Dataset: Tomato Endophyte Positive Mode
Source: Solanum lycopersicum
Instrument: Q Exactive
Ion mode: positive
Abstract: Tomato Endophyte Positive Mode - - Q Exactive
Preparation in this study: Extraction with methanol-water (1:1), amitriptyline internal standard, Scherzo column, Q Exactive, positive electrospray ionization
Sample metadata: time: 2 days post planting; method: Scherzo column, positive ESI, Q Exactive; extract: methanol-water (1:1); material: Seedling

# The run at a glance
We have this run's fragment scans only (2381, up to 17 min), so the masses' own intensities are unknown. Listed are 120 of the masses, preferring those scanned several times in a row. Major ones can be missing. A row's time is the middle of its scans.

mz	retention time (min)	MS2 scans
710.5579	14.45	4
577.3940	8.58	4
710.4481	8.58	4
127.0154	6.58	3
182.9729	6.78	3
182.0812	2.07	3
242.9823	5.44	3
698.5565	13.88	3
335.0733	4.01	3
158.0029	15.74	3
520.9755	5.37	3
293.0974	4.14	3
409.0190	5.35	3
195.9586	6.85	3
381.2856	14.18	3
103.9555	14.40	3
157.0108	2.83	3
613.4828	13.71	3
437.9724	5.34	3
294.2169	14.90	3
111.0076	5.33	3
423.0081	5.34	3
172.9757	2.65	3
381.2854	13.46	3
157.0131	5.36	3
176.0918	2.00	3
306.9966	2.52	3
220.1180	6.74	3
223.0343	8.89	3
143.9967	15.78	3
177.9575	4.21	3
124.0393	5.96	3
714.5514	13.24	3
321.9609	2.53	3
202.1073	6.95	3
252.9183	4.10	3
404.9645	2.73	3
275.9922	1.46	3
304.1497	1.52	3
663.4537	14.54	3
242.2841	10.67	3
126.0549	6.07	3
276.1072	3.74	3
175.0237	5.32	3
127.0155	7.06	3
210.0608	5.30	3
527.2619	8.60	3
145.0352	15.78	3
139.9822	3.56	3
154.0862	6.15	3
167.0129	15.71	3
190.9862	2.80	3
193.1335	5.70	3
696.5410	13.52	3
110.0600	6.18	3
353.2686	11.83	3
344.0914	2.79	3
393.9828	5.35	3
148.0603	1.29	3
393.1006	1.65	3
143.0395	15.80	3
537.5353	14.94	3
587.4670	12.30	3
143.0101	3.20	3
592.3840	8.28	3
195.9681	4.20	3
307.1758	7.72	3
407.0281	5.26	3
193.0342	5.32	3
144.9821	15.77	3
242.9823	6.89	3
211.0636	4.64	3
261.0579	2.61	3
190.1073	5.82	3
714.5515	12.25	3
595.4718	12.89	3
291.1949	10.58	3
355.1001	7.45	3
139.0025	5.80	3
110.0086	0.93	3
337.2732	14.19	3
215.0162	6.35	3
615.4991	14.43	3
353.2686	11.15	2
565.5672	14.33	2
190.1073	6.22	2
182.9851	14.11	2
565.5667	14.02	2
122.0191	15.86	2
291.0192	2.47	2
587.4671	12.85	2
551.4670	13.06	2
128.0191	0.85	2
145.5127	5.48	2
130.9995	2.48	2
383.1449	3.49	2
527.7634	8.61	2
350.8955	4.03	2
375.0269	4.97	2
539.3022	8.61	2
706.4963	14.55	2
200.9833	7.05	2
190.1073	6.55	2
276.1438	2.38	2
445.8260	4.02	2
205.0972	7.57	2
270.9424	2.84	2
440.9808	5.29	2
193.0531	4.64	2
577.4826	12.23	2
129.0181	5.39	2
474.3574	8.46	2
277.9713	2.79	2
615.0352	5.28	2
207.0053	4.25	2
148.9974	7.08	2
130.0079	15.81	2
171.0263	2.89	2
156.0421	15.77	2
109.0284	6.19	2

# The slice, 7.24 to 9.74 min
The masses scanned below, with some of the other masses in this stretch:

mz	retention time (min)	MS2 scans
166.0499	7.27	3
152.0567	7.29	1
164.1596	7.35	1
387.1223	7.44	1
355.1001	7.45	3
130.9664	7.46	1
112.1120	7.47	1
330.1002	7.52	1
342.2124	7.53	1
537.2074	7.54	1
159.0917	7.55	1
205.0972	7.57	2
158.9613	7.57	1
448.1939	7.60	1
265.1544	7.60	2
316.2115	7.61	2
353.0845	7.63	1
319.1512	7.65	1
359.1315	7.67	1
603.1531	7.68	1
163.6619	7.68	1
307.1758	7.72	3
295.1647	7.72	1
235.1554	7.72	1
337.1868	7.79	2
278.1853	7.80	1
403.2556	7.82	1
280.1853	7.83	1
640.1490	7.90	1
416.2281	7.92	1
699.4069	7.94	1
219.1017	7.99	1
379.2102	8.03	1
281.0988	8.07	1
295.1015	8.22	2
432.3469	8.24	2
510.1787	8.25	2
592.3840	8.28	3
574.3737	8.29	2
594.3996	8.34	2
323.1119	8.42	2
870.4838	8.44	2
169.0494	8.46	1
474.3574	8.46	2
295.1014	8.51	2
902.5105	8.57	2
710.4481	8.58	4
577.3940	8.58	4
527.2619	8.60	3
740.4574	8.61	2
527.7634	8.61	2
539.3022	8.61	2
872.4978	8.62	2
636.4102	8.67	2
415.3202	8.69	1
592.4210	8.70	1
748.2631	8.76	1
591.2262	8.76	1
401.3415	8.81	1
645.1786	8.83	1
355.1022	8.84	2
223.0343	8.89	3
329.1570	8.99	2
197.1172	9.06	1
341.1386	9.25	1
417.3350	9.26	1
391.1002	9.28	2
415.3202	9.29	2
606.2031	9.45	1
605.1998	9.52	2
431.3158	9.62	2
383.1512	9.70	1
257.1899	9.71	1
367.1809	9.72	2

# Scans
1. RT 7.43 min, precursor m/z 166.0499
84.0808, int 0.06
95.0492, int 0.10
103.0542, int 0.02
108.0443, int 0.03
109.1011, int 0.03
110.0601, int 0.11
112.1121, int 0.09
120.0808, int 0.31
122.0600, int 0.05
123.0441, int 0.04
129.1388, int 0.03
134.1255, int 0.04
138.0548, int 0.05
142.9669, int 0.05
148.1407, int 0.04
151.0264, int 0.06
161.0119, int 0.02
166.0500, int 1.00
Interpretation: Likely formula C8H7NO3 ([M+H]+, ion C8H8NO3+).

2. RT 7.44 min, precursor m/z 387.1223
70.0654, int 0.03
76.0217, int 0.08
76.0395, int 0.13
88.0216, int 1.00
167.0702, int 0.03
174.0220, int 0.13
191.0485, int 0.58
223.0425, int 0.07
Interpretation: Ion formula probably C16H23N2O7S+. Another ion of the same compound would help confirm this.
Fragment ions:
  m/z 76.0217 C2H6NS+
  m/z 76.0395 C2H6NO2+
  m/z 88.0216 C3H6NS+
  m/z 174.0220 C6H8NO3S+
  m/z 223.0425 C11H11O3S+

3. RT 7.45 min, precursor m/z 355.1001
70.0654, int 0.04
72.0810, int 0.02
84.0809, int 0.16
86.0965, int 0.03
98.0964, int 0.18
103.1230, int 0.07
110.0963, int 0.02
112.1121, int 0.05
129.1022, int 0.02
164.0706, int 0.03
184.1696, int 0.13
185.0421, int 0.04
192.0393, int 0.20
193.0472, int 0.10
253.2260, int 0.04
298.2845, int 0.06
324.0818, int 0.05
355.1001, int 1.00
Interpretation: Mass differences fit C6H10O5 to 193.0472. Small ions: 129.1022 C6H13N2O+, 112.1121 C7H14N+, 110.0963 C7H12N+, 103.1230 C5H15N2+, 98.0964 C6H12N+, 86.0965 C5H12N+, 84.0809 C5H10N+, 72.0810 C4H10N+, 70.0654 C4H8N+. Commonly read as 86.0965 (leucine or isoleucine immonium), 84.0809 (lysine or pipecolate immonium), 70.0654 (proline immonium), though other structures fit.

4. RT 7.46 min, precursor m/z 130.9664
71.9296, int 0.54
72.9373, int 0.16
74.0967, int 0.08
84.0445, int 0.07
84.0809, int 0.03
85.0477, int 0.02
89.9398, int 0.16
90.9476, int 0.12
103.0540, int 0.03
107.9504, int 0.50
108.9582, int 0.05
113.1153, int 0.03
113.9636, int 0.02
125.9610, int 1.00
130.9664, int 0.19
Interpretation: Reads as inorganic or metal-containing ion.

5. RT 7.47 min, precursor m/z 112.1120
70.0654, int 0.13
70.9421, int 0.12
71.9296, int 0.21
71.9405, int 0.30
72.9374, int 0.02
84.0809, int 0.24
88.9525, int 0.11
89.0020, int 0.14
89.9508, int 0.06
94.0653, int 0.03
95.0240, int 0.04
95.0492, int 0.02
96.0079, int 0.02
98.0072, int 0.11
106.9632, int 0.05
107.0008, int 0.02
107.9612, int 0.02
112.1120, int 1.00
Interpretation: The ion is C7H14N+. Another ion of the same compound would help confirm this.

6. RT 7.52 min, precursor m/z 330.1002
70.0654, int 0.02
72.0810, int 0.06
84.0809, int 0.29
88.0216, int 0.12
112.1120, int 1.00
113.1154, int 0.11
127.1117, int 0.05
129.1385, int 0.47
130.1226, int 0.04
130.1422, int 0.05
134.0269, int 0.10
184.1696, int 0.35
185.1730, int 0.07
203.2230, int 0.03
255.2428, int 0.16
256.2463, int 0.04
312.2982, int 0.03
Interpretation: Small ions: 129.1385 C7H17N2+, 112.1120 C7H14N+, 84.0809 C5H10N+, 72.0810 C4H10N+. Commonly read as 84.0809 (lysine or pipecolate immonium), though other structures fit.

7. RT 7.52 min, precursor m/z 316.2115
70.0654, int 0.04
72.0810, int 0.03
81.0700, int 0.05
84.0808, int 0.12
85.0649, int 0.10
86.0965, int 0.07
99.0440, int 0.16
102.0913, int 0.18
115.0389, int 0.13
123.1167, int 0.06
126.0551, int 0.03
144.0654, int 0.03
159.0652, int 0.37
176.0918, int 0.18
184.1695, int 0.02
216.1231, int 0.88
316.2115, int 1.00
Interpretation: Tentatively COC(=O)CCC(=O)OCCN1C(C)(C)CC(O)CC1(C)C (C16H29NO5, [M+H]+).
Fragment ions:
  m/z 70.0654 C4H8N+
  m/z 81.0700 C6H9+
  m/z 84.0808 C5H10N+
  m/z 85.0649 C5H9O+
  m/z 86.0965 C5H12N+
  m/z 99.0440 C5H7O2+
  m/z 102.0913 C5H12NO+
  m/z 115.0389 C5H7O3+
  m/z 123.1167 C9H15+
  m/z 159.0652 C7H11O4+
  m/z 176.0918 C7H14NO4+
  m/z 216.1231 C10H18NO4+
  m/z 316.2115 C16H30NO5+ (precursor)
Candidates for C16H29NO5 [M+H]+, with the chance of each:
  COC(=O)CCC(=O)OCCN1C(C)(C)CC(O)CC1(C)C (0.65)
  C=C(CC(=O)OC)OOCCN1C(C)(C)CC(O)CC1(C)C (0.06)
  COC(=O)CCC(=O)OCCN1C(C)(C)CCC(O)C1(C)C (0.03)
  other (0.26)

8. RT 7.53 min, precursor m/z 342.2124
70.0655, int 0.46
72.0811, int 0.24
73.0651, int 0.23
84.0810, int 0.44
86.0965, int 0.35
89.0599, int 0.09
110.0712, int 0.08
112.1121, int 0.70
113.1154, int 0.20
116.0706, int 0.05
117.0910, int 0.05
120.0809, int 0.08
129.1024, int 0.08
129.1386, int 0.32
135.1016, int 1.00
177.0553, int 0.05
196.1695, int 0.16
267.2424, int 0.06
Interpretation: Ranked ion formulas (unconfirmed): C14H32NO8+ 0.50. Small ions: 135.1016 C6H15O3+, 129.1386 C7H17N2+, 129.1024 C6H13N2O+, 120.0809 C8H10N+, 117.0910 C6H13O2+, 116.0706 C5H10NO2+, 112.1121 C7H14N+, 110.0712 C5H8N3+, 89.0599 C4H9O2+, 86.0965 C5H12N+, 84.0810 C5H10N+, 73.0651 C4H9O+, 72.0811 C4H10N+, 70.0655 C4H8N+. Commonly read as 86.0965 (leucine or isoleucine immonium), 84.0810 (lysine or pipecolate immonium), 70.0655 (proline immonium), though other structures fit.

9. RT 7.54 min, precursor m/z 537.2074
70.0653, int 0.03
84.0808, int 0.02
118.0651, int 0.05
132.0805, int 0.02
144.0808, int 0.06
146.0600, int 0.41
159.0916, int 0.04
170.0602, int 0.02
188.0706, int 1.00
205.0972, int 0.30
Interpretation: Ranked ion formulas (unconfirmed): C25H33N2O11+ 0.38. Small ions: 144.0808 C10H10N+.

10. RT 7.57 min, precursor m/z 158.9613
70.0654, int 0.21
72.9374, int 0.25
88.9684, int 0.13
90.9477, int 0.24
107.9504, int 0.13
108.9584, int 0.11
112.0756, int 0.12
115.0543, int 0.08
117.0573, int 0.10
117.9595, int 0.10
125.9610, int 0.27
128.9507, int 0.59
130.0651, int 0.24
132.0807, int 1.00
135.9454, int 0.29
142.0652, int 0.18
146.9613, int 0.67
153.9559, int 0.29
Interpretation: Reads as salt cluster ion.

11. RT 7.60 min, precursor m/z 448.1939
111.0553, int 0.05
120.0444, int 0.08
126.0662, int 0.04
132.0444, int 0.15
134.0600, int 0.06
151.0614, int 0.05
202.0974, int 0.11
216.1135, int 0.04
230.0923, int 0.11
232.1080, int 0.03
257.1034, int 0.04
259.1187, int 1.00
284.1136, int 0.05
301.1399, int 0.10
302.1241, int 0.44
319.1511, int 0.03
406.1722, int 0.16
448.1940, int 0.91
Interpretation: Tentatively NC1=NC2NCC(CNc3ccc(C(=O)NC(CCC(=O)O)C(=O)O)cc3)NC2C(=O)N1 (C19H25N7O6, [M+H]+). Likely class: Carboxylic acids and derivatives.
Fragment ions:
  m/z 111.0553 C5H7N2O+
  m/z 120.0444 C7H6NO+
  m/z 132.0444 C8H6NO+
  m/z 134.0600 C8H8NO+
  m/z 151.0614 C6H7N4O+
  m/z 202.0974 C11H12N3O+
  m/z 216.1135 C12H14N3O+
  m/z 230.0923 C12H12N3O2+
  m/z 257.1034 C13H13N4O2+
  m/z 302.1241 C14H16N5O3+
  m/z 406.1722 C18H24N5O6+
  m/z 448.1940 C19H26N7O6+ (precursor)
Candidates for C19H25N7O6 [M+H]+, with the chance of each:
  NC1=NC2NCC(CNc3ccc(C(=O)NC(CCC(=O)O)C(=O)O)cc3)NC2C(=O)N1 (0.59)
  other (0.41)

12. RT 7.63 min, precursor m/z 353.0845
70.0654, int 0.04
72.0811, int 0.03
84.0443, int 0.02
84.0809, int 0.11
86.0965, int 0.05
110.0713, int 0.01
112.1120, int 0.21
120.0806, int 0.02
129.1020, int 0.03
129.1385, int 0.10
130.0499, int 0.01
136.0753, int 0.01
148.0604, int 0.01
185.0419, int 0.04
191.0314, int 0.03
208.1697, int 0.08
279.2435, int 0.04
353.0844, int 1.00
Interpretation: Ranked ion formulas (unconfirmed): C16H22BrN2O2+ 0.10. Mass differences fit C6H10O5 to 191.0314. Small ions: 129.1385 C7H17N2+, 120.0806 C8H10N+, 112.1120 C7H14N+, 86.0965 C5H12N+, 84.0809 C5H10N+, 84.0443 C4H6NO+, 72.0811 C4H10N+, 70.0654 C4H8N+. Commonly read as 86.0965 (leucine or isoleucine immonium), 84.0809 (lysine or pipecolate immonium), 70.0654 (proline immonium), though other structures fit.

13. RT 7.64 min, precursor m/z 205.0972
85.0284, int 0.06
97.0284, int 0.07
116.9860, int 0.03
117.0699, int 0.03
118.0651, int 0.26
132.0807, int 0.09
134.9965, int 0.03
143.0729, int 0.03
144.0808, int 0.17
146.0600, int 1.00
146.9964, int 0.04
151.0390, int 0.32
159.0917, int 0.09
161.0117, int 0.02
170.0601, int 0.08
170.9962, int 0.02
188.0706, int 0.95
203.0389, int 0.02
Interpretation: Level 2: Tryptophan | C11H12N2O2 | [M+H]+ | O=C(O)C(N)Cc1c[nH]c2ccccc12 The isomer O=C(O)CNCc1c[nH]c2ccccc12 fits about as well. Class: Organoheterocyclic compounds > Indoles and derivatives.
Fragment ions:
  m/z 117.0699 C9H9+
  m/z 118.0651 C8H8N+
  m/z 132.0807 C9H10N+
  m/z 144.0808 C10H10N+
  m/z 146.0600 C9H8NO+
  m/z 159.0917 C10H11N2+
  m/z 170.0601 C11H8NO+
  m/z 188.0706 C11H10NO2+

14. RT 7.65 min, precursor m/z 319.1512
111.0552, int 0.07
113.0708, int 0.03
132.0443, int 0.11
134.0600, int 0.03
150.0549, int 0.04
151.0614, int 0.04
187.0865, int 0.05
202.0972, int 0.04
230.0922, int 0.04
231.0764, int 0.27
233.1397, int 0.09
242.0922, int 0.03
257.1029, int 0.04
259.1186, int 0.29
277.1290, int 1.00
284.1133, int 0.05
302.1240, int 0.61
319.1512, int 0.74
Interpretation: Ranked ion formulas (unconfirmed): C14H19N6O3+ 0.72; C13H23N2O7+ 0.28. The first would be C14H18N6O3 as [M+H]+. Under C14H19N6O3+: assigned ions: 302.1240 C14H16N5O3+, 284.1133 C14H14N5O2+, 277.1290 C13H17N4O3+, 259.1186 C13H15N4O2+, 233.1397 C12H17N4O+, 231.0764 C12H11N2O3+, 230.0922 C12H12N3O2+, 187.0865 C11H11N2O+, 151.0614 C6H7N4O+, 150.0549 C8H8NO2+, 132.0443 C8H6NO+, 111.0552 C5H7N2O+. Mass differences fit NH3 to 302.1240.

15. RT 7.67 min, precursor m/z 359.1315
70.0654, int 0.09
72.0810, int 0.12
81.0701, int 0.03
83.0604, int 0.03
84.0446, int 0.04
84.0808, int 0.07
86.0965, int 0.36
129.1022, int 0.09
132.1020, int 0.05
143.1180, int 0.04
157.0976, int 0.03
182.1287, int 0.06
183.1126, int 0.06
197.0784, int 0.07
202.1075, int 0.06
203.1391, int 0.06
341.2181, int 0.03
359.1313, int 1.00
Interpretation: Mass differences fit C6H10O5 to 197.0784. Small ions: 143.1180 C7H15N2O+, 132.1020 C6H14NO2+, 86.0965 C5H12N+, 84.0808 C5H10N+, 84.0446 C4H6NO+, 83.0604 C4H7N2+, 81.0701 C6H9+, 72.0810 C4H10N+, 70.0654 C4H8N+. Commonly read as 86.0965 (leucine or isoleucine immonium), 84.0808 (lysine or pipecolate immonium), 70.0654 (proline immonium), though other structures fit.

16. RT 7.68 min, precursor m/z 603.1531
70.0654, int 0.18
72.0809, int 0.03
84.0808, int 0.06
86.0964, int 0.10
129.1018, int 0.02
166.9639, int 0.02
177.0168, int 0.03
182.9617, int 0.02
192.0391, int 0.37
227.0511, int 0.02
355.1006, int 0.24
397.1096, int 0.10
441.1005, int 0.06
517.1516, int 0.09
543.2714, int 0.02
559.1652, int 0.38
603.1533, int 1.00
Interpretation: Mass differences fit CO2 to 559.1652, C3H2O3 to 517.1516, C6H10O5 to 441.1005. Small ions: 86.0964 C5H12N+, 84.0808 C5H10N+, 72.0809 C4H10N+, 70.0654 C4H8N+. Commonly read as 86.0964 (leucine or isoleucine immonium), 84.0808 (lysine or pipecolate immonium), 70.0654 (proline immonium), though other structures fit.

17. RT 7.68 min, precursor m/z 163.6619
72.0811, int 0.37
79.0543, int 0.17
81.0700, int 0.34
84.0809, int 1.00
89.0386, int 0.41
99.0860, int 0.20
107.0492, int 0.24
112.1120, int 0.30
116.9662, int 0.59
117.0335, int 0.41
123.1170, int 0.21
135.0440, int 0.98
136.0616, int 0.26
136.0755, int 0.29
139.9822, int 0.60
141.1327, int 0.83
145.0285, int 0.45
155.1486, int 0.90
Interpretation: Unassigned.

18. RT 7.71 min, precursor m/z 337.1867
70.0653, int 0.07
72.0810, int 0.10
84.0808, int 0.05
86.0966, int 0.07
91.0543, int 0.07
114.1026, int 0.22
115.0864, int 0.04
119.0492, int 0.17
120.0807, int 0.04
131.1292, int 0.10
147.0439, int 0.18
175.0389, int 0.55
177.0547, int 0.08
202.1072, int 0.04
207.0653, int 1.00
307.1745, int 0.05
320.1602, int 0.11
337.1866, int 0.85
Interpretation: [M+H]+ of C16H24N4O4: Sinapoylagmatine, COc1cc(C=CC(=O)NCCCCN=C(N)N)cc(OC)c1O, or an isomer much like it. Likely class: Cinnamic acids and derivatives.
Fragment ions:
  m/z 70.0653 C4H8N+
  m/z 72.0810 C4H10N+
  m/z 84.0808 C5H10N+
  m/z 86.0966 C5H12N+
  m/z 91.0543 C7H7+
  m/z 114.1026 C5H12N3+
  m/z 115.0864 C5H11N2O+
  m/z 119.0492 C8H7O+
  m/z 120.0807 C8H10N+
  m/z 131.1292 C5H15N4+
  m/z 147.0439 C9H7O2+
  m/z 175.0389 C10H7O3+
  m/z 177.0547 C10H9O3+
  m/z 207.0653 C11H11O4+
  m/z 320.1602 C16H22N3O4+
  m/z 337.1866 C16H25N4O4+ (precursor)
Candidates for C16H24N4O4 [M+H]+, with the chance of each:
  Sinapoylagmatine, COc1cc(C=CC(=O)NCCCCN=C(N)N)cc(OC)c1O (0.35)
  other (0.65)

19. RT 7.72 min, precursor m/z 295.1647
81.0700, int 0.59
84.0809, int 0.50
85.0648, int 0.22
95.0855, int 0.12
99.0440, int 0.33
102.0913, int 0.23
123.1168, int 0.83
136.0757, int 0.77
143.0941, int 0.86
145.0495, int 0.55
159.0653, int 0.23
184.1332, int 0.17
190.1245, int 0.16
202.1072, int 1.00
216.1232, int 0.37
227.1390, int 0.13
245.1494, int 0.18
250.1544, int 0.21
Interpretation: Ion formula probably C15H23N2O4+.
Fragment ions:
  m/z 81.0700 C6H9+
  m/z 84.0809 C5H10N+
  m/z 85.0648 C5H9O+
  m/z 95.0855 C7H11+
  m/z 99.0440 C5H7O2+
  m/z 102.0913 C5H12NO+
  m/z 123.1168 C9H15+
  m/z 136.0757 C8H10NO+
  m/z 145.0495 C6H9O4+
  m/z 159.0653 C7H11O4+
  m/z 184.1332 C10H18NO2+
  m/z 202.1072 C9H16NO4+
  m/z 216.1232 C10H18NO4+
  m/z 227.1390 C11H19N2O3+
  m/z 245.1494 C11H21N2O4+

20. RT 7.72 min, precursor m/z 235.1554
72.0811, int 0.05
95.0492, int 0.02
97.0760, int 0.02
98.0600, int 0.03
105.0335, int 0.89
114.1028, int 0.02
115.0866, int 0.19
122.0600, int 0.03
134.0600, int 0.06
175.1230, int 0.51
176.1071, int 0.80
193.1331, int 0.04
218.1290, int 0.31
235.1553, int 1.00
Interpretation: Likely benzoylagmatine, N=C(N)NCCCCNC(=O)c1ccccc1 (C12H18N4O, [M+H]+). Likely class: Benzene and substituted derivatives.
Fragment ions:
  m/z 72.0811 C4H10N+
  m/z 105.0335 C7H5O+ benzoyl
  m/z 115.0866 C5H11N2O+
  m/z 134.0600 C8H8NO+
  m/z 175.1230 C11H15N2+
  m/z 176.1071 C11H14NO+
  m/z 193.1331 C11H17N2O+
  m/z 218.1290 C12H16N3O+
  m/z 235.1553 C12H19N4O+ (precursor)
Candidates for C12H18N4O [M+H]+, with the chance of each:
  benzoylagmatine, N=C(N)NCCCCNC(=O)c1ccccc1 (0.74)
  other (0.26)

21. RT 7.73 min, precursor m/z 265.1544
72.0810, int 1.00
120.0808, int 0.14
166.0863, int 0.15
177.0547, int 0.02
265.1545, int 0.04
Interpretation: Likely Valylphenylalanine, CC(C)C(N)C(=O)NC(Cc1ccccc1)C(=O)O or a close isomer (C14H20N2O3, [M+H]+). Likely class: Carboxylic acids and derivatives.
Fragment ions:
  m/z 72.0810 C4H10N+
  m/z 120.0808 C8H10N+
  m/z 166.0863 C9H12NO2+
  m/z 265.1545 C14H21N2O3+ (precursor)

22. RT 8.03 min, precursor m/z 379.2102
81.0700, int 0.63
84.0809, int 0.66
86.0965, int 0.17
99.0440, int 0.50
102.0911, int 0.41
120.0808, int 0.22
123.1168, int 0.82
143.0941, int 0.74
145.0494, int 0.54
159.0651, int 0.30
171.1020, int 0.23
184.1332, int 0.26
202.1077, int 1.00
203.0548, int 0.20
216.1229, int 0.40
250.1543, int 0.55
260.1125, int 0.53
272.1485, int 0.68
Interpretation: Small ions: 171.1020 C9H15O3+, 123.1168 C9H15+, 120.0808 C8H10N+, 86.0965 C5H12N+, 84.0809 C5H10N+, 81.0700 C6H9+. Commonly read as 120.0808 (phenylalanine immonium), 86.0965 (leucine or isoleucine immonium), 84.0809 (lysine or pipecolate immonium), though other structures fit.

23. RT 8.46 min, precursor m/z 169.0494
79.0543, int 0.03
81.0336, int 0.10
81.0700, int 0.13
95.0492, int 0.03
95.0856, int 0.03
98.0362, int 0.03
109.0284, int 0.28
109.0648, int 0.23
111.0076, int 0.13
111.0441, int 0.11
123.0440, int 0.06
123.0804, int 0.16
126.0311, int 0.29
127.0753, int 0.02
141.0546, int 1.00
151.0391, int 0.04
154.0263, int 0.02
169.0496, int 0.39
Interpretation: The ion is C8H9O4+. Likely class: Organooxygen compounds.
Fragment ions:
  m/z 81.0336 C5H5O+
  m/z 81.0700 C6H9+
  m/z 109.0284 C6H5O2+
  m/z 111.0076 C5H3O3+
  m/z 111.0441 C6H7O2+
  m/z 123.0440 C7H7O2+
  m/z 126.0311 C6H6O3+•
  m/z 141.0546 C7H9O3+
  m/z 151.0391 C8H7O3+
  m/z 169.0496 C8H9O4+ (precursor)

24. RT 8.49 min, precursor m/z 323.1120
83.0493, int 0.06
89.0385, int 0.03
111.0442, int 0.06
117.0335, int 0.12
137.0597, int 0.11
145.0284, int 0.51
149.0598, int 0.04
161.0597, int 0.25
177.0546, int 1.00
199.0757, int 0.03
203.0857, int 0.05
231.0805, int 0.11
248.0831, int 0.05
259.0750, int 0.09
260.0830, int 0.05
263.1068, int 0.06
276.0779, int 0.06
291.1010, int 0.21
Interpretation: [M+H-H2O]+ of C16H20O8; a weak lead is COc1cc(C=CC(=O)OC2C(C)OC(O)C(O)C2O)ccc1O or something close to it. Likely class: Cinnamic acids and derivatives.
Fragment ions:
  m/z 83.0493 C5H7O+
  m/z 111.0442 C6H7O2+
  m/z 117.0335 C8H5O+
  m/z 137.0597 C8H9O2+
  m/z 145.0284 C9H5O2+
  m/z 149.0598 C9H9O2+
  m/z 161.0597 C10H9O2+
  m/z 177.0546 C10H9O3+
Candidates for C16H20O8 [M+H-H2O]+, with the chance of each:
  COc1cc(C=CC(=O)OC2C(C)OC(O)C(O)C2O)ccc1O (0.40)
  COc1cc(C=CC(=O)OC2C(O)C(C)OC(O)C2O)ccc1O (0.06)
  COc1cc(C=CC(=O)OC2C(O)OC(C)C(O)C2O)ccc1O (0.06)
  other (0.48)

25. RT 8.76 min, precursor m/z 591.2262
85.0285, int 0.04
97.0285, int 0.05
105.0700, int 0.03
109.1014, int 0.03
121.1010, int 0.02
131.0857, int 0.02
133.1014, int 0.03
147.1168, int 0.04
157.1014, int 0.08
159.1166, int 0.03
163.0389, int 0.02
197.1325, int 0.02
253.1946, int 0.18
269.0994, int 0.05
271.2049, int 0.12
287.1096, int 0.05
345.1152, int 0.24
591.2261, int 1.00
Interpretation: Likely formula C24H40O15 ([M+Na]+, ion C24H40NaO15+). Another ion of the same compound would help confirm this.
Fragment ions:
  m/z 85.0285 C4H5O2+
  m/z 97.0285 C5H5O2+
  m/z 105.0700 C8H9+
  m/z 109.1014 C8H13+
  m/z 121.1010 C9H13+
  m/z 131.0857 C10H11+
  m/z 133.1014 C10H13+
  m/z 147.1168 C11H15+
  m/z 157.1014 C12H13+
  m/z 159.1166 C12H15+
  m/z 163.0389 C9H7O3+
  m/z 197.1325 C15H17+
  m/z 253.1946 C19H25+
  m/z 269.0994 C11H18NaO6+
  m/z 271.2049 C19H27O+
  m/z 287.1096 C11H20NaO7+
  m/z 345.1152 C13H22NaO9+
  m/z 591.2261 C24H40NaO15+ (precursor)

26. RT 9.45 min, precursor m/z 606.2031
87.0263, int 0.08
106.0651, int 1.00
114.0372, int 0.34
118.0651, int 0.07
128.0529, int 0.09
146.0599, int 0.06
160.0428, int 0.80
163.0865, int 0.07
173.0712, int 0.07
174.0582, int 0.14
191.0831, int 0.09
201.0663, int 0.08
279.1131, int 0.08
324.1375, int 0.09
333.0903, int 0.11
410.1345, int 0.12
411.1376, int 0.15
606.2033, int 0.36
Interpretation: The ion is C31H34NaO11+. What was isolated is the M+1 isotope of that ion.

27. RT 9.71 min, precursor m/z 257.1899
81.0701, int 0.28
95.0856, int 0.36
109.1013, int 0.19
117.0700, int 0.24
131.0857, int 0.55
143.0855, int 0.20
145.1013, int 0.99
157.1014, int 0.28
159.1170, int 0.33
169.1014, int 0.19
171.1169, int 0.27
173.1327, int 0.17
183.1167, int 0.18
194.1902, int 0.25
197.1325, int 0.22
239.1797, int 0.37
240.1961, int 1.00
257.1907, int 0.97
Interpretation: The ion is C18H25O+.
Fragment ions:
  m/z 81.0701 C6H9+
  m/z 95.0856 C7H11+
  m/z 109.1013 C8H13+
  m/z 117.0700 C9H9+
  m/z 131.0857 C10H11+
  m/z 143.0855 C11H11+
  m/z 145.1013 C11H13+
  m/z 157.1014 C12H13+
  m/z 159.1170 C12H15+
  m/z 169.1014 C13H13+
  m/z 171.1169 C13H15+
  m/z 173.1327 C13H17+
  m/z 183.1167 C14H15+
  m/z 197.1325 C15H17+
  m/z 239.1797 C18H23+
  m/z 257.1907 C18H25O+ (precursor)

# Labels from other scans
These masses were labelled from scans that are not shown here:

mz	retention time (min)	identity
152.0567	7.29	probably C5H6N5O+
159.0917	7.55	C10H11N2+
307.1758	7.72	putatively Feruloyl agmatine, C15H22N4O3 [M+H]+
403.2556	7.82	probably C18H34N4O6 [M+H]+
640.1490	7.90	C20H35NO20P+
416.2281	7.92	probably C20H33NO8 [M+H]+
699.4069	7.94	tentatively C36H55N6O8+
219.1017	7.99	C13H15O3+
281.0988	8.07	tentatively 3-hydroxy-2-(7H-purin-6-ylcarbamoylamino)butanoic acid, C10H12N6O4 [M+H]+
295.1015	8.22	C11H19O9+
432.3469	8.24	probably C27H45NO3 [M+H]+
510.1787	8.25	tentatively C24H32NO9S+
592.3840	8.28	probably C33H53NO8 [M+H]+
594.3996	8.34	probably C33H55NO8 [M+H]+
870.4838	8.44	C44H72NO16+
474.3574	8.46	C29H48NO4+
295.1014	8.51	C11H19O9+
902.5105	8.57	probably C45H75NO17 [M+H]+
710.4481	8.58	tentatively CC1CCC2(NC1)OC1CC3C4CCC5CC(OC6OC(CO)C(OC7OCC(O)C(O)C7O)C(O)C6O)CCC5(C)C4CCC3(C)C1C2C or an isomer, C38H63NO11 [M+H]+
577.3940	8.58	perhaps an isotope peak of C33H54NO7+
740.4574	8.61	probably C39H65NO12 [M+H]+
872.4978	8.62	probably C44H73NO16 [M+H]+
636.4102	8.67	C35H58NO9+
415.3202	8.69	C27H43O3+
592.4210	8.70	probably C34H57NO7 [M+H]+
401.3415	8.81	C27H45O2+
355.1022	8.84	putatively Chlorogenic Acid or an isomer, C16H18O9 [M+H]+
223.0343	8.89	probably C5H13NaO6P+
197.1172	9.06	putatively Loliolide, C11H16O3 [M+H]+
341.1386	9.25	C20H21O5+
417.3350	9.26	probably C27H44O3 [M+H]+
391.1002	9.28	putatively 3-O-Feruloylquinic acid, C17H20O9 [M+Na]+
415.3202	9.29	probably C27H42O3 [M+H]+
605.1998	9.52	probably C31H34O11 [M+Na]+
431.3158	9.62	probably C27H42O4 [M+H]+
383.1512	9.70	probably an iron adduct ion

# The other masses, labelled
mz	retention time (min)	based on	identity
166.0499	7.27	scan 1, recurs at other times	probably C8H7NO3 [M+H]+ (perhaps background, or a peak's tail)
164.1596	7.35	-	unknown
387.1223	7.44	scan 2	tentatively C16H23N2O7S+
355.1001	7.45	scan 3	unknown
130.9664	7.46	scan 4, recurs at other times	probably an inorganic or metal-containing ion (perhaps background, or a peak's tail)
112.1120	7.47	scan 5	probably C7H14N+
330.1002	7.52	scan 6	unknown
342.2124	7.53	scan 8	unknown
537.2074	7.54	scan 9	unknown
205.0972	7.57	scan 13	putatively Tryptophan or an isomer, C11H12N2O2 [M+H]+
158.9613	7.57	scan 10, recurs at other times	probably a salt cluster ion (perhaps background, or a peak's tail)
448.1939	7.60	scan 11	tentatively NC1=NC2NCC(CNc3ccc(C(=O)NC(CCC(=O)O)C(=O)O)cc3)NC2C(=O)N1, C19H25N7O6 [M+H]+
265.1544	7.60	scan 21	likely Valylphenylalanine or an isomer, C14H20N2O3 [M+H]+
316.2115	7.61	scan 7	tentatively COC(=O)CCC(=O)OCCN1C(C)(C)CC(O)CC1(C)C, C16H29NO5 [M+H]+, usually a lab contaminant
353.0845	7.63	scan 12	unknown
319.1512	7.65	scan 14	unknown
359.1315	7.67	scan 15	unknown
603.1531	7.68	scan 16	unknown
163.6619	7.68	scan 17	unknown
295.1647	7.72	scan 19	tentatively C15H23N2O4+
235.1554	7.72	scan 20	likely benzoylagmatine, C12H18N4O [M+H]+
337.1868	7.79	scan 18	Sinapoylagmatine or an isomer, C16H24N4O4 [M+H]+
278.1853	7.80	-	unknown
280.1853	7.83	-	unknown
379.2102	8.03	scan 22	unknown
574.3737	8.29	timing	probably [M+H-H2O]+ of the molecule that gives 592.3840 (C33H53NO8)
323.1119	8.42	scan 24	tentatively COc1cc(C=CC(=O)OC2C(C)OC(O)C(O)C2O)ccc1O or an isomer, C16H20O8 [M+H-H2O]+
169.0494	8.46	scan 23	C8H9O4+
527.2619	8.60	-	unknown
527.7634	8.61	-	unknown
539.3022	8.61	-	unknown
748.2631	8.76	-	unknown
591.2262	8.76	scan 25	probably C24H40O15 [M+Na]+
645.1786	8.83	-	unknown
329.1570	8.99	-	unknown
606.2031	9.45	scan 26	perhaps an isotope peak of C31H34NaO11+
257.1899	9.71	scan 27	C18H25O+
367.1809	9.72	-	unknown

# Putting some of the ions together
- At 8.28 min, 2 masses probably come from one molecule, C33H53NO8: 592.3840 [M+H]+ and 574.3737 [M+H-H2O]+.